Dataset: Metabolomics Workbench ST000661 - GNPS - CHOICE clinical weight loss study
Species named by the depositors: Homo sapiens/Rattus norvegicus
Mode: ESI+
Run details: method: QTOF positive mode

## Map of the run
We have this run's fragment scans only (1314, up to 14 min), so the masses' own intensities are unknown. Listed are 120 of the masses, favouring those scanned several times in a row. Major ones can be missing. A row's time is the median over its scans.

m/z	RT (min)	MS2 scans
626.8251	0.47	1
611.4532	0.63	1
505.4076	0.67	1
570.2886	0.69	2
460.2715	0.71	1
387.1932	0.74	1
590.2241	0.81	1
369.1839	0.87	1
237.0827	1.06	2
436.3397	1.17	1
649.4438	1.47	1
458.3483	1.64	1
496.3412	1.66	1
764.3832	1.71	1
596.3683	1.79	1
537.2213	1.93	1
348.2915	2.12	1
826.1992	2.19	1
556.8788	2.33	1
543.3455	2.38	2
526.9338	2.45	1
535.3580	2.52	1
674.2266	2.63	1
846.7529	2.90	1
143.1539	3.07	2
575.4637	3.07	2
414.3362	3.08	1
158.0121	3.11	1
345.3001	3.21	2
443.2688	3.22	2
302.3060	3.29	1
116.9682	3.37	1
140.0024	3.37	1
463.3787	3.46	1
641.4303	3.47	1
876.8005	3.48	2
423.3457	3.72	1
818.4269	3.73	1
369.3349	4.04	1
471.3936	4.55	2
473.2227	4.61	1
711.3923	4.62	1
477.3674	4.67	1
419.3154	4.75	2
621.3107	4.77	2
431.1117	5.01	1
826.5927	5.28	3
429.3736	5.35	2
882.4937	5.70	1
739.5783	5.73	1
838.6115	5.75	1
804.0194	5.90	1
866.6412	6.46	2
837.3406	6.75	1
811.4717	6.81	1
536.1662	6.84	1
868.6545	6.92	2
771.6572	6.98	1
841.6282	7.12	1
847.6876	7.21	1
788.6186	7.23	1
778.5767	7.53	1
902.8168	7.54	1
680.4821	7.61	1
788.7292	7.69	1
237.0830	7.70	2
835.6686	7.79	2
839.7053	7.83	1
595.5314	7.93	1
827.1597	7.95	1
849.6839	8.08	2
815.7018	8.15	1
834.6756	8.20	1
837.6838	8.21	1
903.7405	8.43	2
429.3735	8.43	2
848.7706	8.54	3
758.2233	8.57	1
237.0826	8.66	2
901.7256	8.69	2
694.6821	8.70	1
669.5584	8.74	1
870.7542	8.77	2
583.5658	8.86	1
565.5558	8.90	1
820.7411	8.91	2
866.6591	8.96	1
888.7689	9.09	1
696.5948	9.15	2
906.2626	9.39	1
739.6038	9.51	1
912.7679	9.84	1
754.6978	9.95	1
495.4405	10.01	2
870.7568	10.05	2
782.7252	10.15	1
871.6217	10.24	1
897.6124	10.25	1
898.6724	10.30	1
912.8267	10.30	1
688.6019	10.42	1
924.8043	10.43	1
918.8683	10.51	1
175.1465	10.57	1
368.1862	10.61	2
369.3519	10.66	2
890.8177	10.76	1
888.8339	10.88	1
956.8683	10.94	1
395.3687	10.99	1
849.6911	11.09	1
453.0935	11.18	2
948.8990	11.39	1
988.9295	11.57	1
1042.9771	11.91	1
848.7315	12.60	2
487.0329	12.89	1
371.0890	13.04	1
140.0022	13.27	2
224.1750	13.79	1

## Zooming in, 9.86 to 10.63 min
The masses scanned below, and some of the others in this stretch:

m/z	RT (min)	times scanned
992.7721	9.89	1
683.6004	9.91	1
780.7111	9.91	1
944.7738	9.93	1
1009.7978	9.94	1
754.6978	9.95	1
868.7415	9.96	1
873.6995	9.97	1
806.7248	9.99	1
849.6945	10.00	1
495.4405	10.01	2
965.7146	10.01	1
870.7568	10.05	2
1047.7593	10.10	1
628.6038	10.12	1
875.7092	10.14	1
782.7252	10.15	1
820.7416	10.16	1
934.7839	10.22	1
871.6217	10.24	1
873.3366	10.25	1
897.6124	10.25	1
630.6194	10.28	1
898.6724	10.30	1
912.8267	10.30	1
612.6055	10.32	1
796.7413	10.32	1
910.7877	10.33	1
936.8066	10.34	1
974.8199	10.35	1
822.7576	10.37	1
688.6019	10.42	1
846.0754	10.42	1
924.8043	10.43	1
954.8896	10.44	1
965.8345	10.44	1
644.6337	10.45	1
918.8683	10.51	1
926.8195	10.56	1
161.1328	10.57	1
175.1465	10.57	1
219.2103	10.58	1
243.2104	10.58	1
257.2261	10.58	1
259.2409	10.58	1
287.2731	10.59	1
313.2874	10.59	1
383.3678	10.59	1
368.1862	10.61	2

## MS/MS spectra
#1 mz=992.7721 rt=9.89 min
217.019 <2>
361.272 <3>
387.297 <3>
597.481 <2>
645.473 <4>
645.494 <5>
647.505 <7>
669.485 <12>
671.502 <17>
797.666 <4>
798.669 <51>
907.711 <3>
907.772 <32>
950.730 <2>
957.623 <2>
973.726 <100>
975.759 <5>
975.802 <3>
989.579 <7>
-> Best ion formula, uncertain: C65H102NO6+. This scan alone may not settle the call.

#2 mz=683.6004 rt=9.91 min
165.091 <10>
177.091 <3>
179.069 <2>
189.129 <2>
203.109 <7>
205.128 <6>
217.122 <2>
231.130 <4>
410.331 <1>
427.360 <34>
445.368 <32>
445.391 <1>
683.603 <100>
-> Best ion formula, uncertain: C45H79O4+. This scan alone may not settle the call. Estimated probability 0.71.
Assigned peaks:
- 683.603 = precursor
- 445.368 = C29H49O3+
- 427.360 = C29H47O2+
- 217.122 = C14H17O2+
- 203.109 = C13H15O2+
- 177.091 = C11H13O2+
- 165.091 = C10H13O2+

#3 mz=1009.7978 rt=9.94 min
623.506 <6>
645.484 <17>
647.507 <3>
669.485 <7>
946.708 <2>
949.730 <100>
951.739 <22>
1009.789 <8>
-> Best ion formula, uncertain: C65H105N2O6+. Another ion of the same compound would help confirm this. Estimated probability 0.81.
Assigned peaks:
- 1009.789 = precursor
- 951.739 = C63H99O6+ loss of C2H6N2
- 949.730 = C63H97O6+ loss of C2H8N2
- 645.484 = C38H65N2O6+
- 623.506 = C41H67O4+

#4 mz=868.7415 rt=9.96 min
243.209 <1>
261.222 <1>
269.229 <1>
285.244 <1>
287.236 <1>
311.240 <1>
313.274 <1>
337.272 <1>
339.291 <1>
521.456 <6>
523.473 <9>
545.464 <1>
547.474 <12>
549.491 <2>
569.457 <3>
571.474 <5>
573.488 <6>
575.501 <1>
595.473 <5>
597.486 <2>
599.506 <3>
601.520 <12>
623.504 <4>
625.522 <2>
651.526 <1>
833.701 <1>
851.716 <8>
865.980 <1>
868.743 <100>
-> Level 3: TG 52:6 | C55H94O6 | [M+NH4]+.
Assigned peaks:
- 868.743 = precursor
- 851.716 = C55H95O6+ loss of NH3
- 833.701 = C55H93O5+ loss of H2O + NH3
- 625.522 = C41H69O4+
- 623.504 = C41H67O4+
- 601.520 = C39H69O4+
- 599.506 = C39H67O4+
- 597.486 = C39H65O4+
- 595.473 = C39H63O4+
- 575.501 = C37H67O4+
- 573.488 = C37H65O4+
- 571.474 = C37H63O4+
- 569.457 = C37H61O4+
- 549.491 = C35H65O4+
- 547.474 = C35H63O4+
- 523.473 = C33H63O4+
- 521.456 = C33H61O4+
- 339.291 = C21H39O3+
- 313.274 = C19H37O3+
- 287.236 = C20H31O+
- 285.244 = C17H33O3+
- 269.229 = C20H29+
- 261.222 = C18H29O+

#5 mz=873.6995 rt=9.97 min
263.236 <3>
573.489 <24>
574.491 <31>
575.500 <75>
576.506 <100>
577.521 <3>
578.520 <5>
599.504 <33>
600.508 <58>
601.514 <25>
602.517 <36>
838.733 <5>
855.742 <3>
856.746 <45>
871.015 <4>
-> Appears at about the same time as scan 4, and together they fit one molecule, C55H94O6, as [M+NH4]+ there and [M+Na]+ here. That would make the ion C55H94NaO6+.
Assigned peaks:
- 601.514 = C37H70NaO4+
- 575.500 = C35H68NaO4+

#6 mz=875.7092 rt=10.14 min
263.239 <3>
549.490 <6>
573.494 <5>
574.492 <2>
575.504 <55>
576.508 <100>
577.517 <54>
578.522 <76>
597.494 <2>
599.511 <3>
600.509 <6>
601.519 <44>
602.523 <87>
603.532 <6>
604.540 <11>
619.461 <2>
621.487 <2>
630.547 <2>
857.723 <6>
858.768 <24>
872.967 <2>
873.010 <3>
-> Best ion formula, uncertain: C55H96NaO6+.
Assigned peaks:
- 603.532 = C37H72NaO4+

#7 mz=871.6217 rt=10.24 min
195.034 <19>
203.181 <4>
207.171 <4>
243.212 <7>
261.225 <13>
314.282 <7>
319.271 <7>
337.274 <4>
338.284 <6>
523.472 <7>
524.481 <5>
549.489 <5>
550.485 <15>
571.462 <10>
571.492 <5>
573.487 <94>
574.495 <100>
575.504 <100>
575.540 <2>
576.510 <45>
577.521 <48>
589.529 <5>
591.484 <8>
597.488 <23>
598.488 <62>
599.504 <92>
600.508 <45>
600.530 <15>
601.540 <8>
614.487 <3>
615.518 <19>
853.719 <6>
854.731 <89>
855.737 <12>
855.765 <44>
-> Best ion formula, uncertain: C48H89NO10P+. What was isolated is the M+1 isotope of that ion. Estimated probability 0.51.

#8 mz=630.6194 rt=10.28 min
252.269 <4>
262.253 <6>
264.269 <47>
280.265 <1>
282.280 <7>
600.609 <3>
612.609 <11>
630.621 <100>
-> The fragments point to ceramide: Cer 18:1;O2/24:1, C42H81NO3, [M+H-H2O]+. Double-bond positions are not determined.
Assigned peaks:
- 630.621 = precursor
- 612.609 = C42H78NO+ loss of H2O
- 600.609 = C41H78NO+ loss of CH2O
- 282.280 = C18H36NO+
- 264.269 = C18H34N+
- 262.253 = C18H32N+
- 252.269 = C17H34N+

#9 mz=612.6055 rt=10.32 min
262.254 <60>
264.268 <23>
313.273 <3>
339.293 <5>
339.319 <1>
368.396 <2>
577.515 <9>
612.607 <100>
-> Appears at about the same time as scan 8, and together they fit one molecule, C42H81NO3, as [M+H-H2O]+ there and [M+H-2H2O]+ here. That would make the ion C42H78NO+.
Assigned peaks:
- 612.607 = precursor
- 264.268 = C18H34N+
- 262.254 = C18H32N+

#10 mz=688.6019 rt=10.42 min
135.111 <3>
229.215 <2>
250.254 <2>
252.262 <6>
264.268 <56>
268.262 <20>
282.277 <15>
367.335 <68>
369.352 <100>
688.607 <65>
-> Best ion formula, uncertain: C47H78NO2+. Estimated probability 0.81. Likely class: Steroids and steroid derivatives.
Assigned peaks:
- 688.607 = precursor
- 369.352 = C27H45+
- 367.335 = C27H43+
- 264.268 = C18H34N+

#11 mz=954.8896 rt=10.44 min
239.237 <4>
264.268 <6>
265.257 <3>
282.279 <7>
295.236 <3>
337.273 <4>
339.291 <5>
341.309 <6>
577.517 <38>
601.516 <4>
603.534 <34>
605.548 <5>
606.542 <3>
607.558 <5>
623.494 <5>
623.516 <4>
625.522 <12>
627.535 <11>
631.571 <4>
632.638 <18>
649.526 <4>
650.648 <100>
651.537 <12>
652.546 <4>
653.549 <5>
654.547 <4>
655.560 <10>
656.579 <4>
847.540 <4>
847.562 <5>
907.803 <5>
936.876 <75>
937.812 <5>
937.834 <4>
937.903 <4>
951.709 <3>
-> Best ion formula, uncertain: C62H116NO5+. Estimated probability 0.59.
Assigned peaks:
- 936.876 = C62H114NO4+ loss of H2O
- 650.648 = C42H84NO3+
- 632.638 = C42H82NO2+
- 627.535 = C41H71O4+
- 605.548 = C39H73O4+
- 603.534 = C39H71O4+
- 577.517 = C37H69O4+
- 339.291 = C21H39O3+
- 337.273 = C21H37O3+
- 282.279 = C18H36NO+
- 264.268 = C18H34N+

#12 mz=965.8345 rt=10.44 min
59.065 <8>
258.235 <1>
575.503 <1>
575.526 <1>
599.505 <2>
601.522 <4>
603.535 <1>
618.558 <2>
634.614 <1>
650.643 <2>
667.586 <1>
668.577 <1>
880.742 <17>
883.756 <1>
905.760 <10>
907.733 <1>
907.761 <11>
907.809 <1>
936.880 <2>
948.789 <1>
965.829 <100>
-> Best ion formula, uncertain: C61H109N2O6+. Another ion of the same compound would help confirm this. Estimated probability 0.87.
Assigned peaks:
- 965.829 = precursor
- 907.809 = C60H107O5+ loss of CH2N2O
- 907.761 = C58H101NO6+•
- 905.760 = C59H101O6+ loss of C2H8N2
- 880.742 = C56H98NO6+ loss of C5H11N
- 650.643 = C42H84NO3+
- 601.522 = C39H69O4+

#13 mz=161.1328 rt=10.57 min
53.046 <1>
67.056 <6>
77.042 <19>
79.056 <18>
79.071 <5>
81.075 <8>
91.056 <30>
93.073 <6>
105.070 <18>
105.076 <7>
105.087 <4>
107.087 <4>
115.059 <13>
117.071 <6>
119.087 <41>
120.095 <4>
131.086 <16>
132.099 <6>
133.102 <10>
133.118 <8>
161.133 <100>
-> Ion formula C12H17+; adduct and structure open. This scan alone may not settle the call.

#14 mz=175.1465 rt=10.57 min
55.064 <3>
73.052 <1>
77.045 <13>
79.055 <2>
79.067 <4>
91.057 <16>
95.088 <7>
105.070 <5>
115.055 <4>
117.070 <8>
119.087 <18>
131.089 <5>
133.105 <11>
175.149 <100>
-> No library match. Formula: undetermined.

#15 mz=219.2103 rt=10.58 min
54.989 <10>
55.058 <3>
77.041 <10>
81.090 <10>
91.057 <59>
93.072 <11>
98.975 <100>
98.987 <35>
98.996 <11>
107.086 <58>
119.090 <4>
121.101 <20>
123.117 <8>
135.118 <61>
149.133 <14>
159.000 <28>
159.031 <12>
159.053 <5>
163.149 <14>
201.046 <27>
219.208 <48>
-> Best ion formula, uncertain: C16H27+. This scan alone may not settle the call.

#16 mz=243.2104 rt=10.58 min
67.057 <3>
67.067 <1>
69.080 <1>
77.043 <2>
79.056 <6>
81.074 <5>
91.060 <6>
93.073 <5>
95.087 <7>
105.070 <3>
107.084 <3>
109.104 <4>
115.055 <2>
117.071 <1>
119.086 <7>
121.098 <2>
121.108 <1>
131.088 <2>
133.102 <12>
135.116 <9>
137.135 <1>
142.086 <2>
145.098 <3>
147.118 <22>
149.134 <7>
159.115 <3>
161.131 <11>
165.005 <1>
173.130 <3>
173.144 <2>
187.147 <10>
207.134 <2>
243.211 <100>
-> Ion formula C18H27+; adduct and structure open. This scan alone may not settle the call.

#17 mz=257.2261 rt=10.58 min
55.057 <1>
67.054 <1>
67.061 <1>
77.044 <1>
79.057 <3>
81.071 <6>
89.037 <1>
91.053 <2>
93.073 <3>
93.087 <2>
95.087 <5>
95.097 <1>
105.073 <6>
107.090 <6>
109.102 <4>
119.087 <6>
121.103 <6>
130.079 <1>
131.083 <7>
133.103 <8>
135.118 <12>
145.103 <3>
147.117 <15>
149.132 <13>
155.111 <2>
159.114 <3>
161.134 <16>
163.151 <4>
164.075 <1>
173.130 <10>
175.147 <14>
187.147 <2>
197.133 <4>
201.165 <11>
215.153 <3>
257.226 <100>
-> Ion formula C19H29+; adduct and structure open. This scan alone may not settle the call.

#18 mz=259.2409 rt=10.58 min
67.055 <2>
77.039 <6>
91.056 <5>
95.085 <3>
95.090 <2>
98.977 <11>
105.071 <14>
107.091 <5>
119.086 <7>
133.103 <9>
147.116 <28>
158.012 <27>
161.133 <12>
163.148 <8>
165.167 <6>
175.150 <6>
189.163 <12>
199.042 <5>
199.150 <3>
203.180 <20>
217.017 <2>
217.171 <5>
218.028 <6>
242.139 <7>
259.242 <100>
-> Best ion formula, uncertain: C19H31+. Estimated probability 0.76.
Assigned peaks:
- 259.242 = precursor
- 203.180 = C15H23+ loss of C4H8
- 189.163 = C14H21+ loss of C5H10
- 163.148 = C12H19+ loss of C7H12
- 161.133 = C12H17+ loss of C7H14
- 147.116 = C11H15+
- 133.103 = C10H13+
- 119.086 = C9H11+
- 105.071 = C8H9+
- 95.085 = C7H11+
- 77.039 = C6H5+
- 67.055 = C5H7+

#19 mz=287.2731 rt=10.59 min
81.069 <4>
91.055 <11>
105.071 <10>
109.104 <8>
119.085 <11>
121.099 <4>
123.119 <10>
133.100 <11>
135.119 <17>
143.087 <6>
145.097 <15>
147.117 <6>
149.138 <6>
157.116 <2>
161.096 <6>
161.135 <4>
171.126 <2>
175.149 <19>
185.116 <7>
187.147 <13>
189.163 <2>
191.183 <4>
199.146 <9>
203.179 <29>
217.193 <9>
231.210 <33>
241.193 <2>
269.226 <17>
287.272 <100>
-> Best ion formula, uncertain: C21H35+. Estimated probability 0.79.
Assigned peaks:
- 287.272 = precursor
- 231.210 = C17H27+ loss of C4H8
- 203.179 = C15H23+ loss of C6H12
- 189.163 = C14H21+ loss of C7H14
- 187.147 = C14H19+
- 175.149 = C13H19+
- 147.117 = C11H15+
- 133.100 = C10H13+
- 119.085 = C9H11+
- 105.071 = C8H9+
- 91.055 = C7H7+
- 81.069 = C6H9+

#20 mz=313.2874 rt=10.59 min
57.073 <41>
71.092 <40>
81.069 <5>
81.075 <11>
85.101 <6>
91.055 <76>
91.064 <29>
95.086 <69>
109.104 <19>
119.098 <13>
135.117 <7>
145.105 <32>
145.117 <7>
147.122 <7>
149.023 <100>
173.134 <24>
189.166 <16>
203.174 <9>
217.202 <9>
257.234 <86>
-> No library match. Formula: undetermined. Small ions: 135.117 C10H15+, 95.086 C7H11+, 91.055 C7H7+, 85.101 C6H13+. Possible markers: 91.055 (benzyl or tropylium).

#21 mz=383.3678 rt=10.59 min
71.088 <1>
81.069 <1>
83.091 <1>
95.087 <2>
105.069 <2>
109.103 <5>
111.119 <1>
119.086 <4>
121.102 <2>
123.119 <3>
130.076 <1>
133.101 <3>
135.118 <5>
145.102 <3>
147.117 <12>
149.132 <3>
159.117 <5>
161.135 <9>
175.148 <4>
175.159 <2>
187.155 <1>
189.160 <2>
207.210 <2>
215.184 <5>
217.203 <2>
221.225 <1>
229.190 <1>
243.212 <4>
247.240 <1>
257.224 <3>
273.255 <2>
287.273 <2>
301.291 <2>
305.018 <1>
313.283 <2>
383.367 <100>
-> Ion formula C28H47+; adduct and structure open. Estimated probability 1.00. Likely class: Steroids and steroid derivatives.
Assigned peaks:
- 383.367 = precursor
- 301.291 = C22H37+ loss of C6H10
- 287.273 = C21H35+ loss of C7H12
- 243.212 = C18H27+
- 175.148 = C13H19+
- 159.117 = C12H15+
- 149.132 = C11H17+
- 147.117 = C11H15+
- 145.102 = C11H13+
- 135.118 = C10H15+
- 133.101 = C10H13+
- 121.102 = C9H13+
- 119.086 = C9H11+
- 95.087 = C7H11+
- 81.069 = C6H9+

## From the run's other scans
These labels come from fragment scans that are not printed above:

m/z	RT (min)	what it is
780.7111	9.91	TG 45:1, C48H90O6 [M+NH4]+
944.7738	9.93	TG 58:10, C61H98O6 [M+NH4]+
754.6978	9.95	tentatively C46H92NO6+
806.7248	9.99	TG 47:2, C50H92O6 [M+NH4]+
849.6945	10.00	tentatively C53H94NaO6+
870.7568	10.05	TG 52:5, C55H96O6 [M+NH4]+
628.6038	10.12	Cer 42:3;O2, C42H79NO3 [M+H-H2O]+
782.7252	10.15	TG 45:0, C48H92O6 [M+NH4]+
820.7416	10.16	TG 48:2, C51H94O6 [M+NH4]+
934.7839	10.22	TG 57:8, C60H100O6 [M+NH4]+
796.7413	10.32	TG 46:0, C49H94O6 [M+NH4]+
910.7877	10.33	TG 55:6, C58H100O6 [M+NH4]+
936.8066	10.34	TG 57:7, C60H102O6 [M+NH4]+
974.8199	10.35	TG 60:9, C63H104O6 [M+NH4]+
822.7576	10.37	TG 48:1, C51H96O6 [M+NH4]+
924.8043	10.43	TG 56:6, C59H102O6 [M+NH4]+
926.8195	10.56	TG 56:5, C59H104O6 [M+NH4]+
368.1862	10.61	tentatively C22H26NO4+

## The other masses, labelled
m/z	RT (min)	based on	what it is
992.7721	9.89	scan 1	tentatively C65H102NO6+
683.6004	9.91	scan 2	tentatively C45H79O4+
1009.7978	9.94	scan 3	tentatively C65H105N2O6+
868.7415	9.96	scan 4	TG 52:6, C55H94O6 [M+NH4]+
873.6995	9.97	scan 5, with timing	probably [M+Na]+ of the molecule that gives 868.7415 (TG 52:6)
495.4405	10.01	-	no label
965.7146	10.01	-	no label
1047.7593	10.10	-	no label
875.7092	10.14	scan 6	tentatively C55H96NaO6+
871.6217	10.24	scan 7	perhaps an isotope peak of C48H89NO10P+
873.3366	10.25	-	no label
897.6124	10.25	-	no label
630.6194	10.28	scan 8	Cer 18:1;O2/24:1, C42H81NO3 [M+H-H2O]+
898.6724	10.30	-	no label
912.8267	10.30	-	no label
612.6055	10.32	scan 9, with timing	probably [M+H-2H2O]+ of the molecule that gives 630.6194 (Cer 18:1;O2/24:1)
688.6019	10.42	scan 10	tentatively C47H78NO2+
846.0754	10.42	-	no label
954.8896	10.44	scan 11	tentatively C62H116NO5+
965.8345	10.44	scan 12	tentatively C61H109N2O6+
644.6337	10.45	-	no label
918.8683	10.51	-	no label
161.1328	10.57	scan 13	probably C12H17+
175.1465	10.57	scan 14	no label
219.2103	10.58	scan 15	tentatively C16H27+
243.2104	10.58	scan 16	probably C18H27+
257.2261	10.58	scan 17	probably C19H29+
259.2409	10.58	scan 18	tentatively C19H31+
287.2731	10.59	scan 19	tentatively C21H35+
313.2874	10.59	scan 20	no label
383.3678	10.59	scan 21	C28H47+

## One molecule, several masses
- At 9.96 min, 2 masses probably come from one molecule, TG 52:6 (C55H94O6): 868.7415 [M+NH4]+ and 873.6995 [M+Na]+.
- At 10.28 min, 2 masses probably come from one molecule, Cer 18:1;O2/24:1 (C42H81NO3): 630.6194 [M+H-H2O]+ and 612.6055 [M+H-2H2O]+.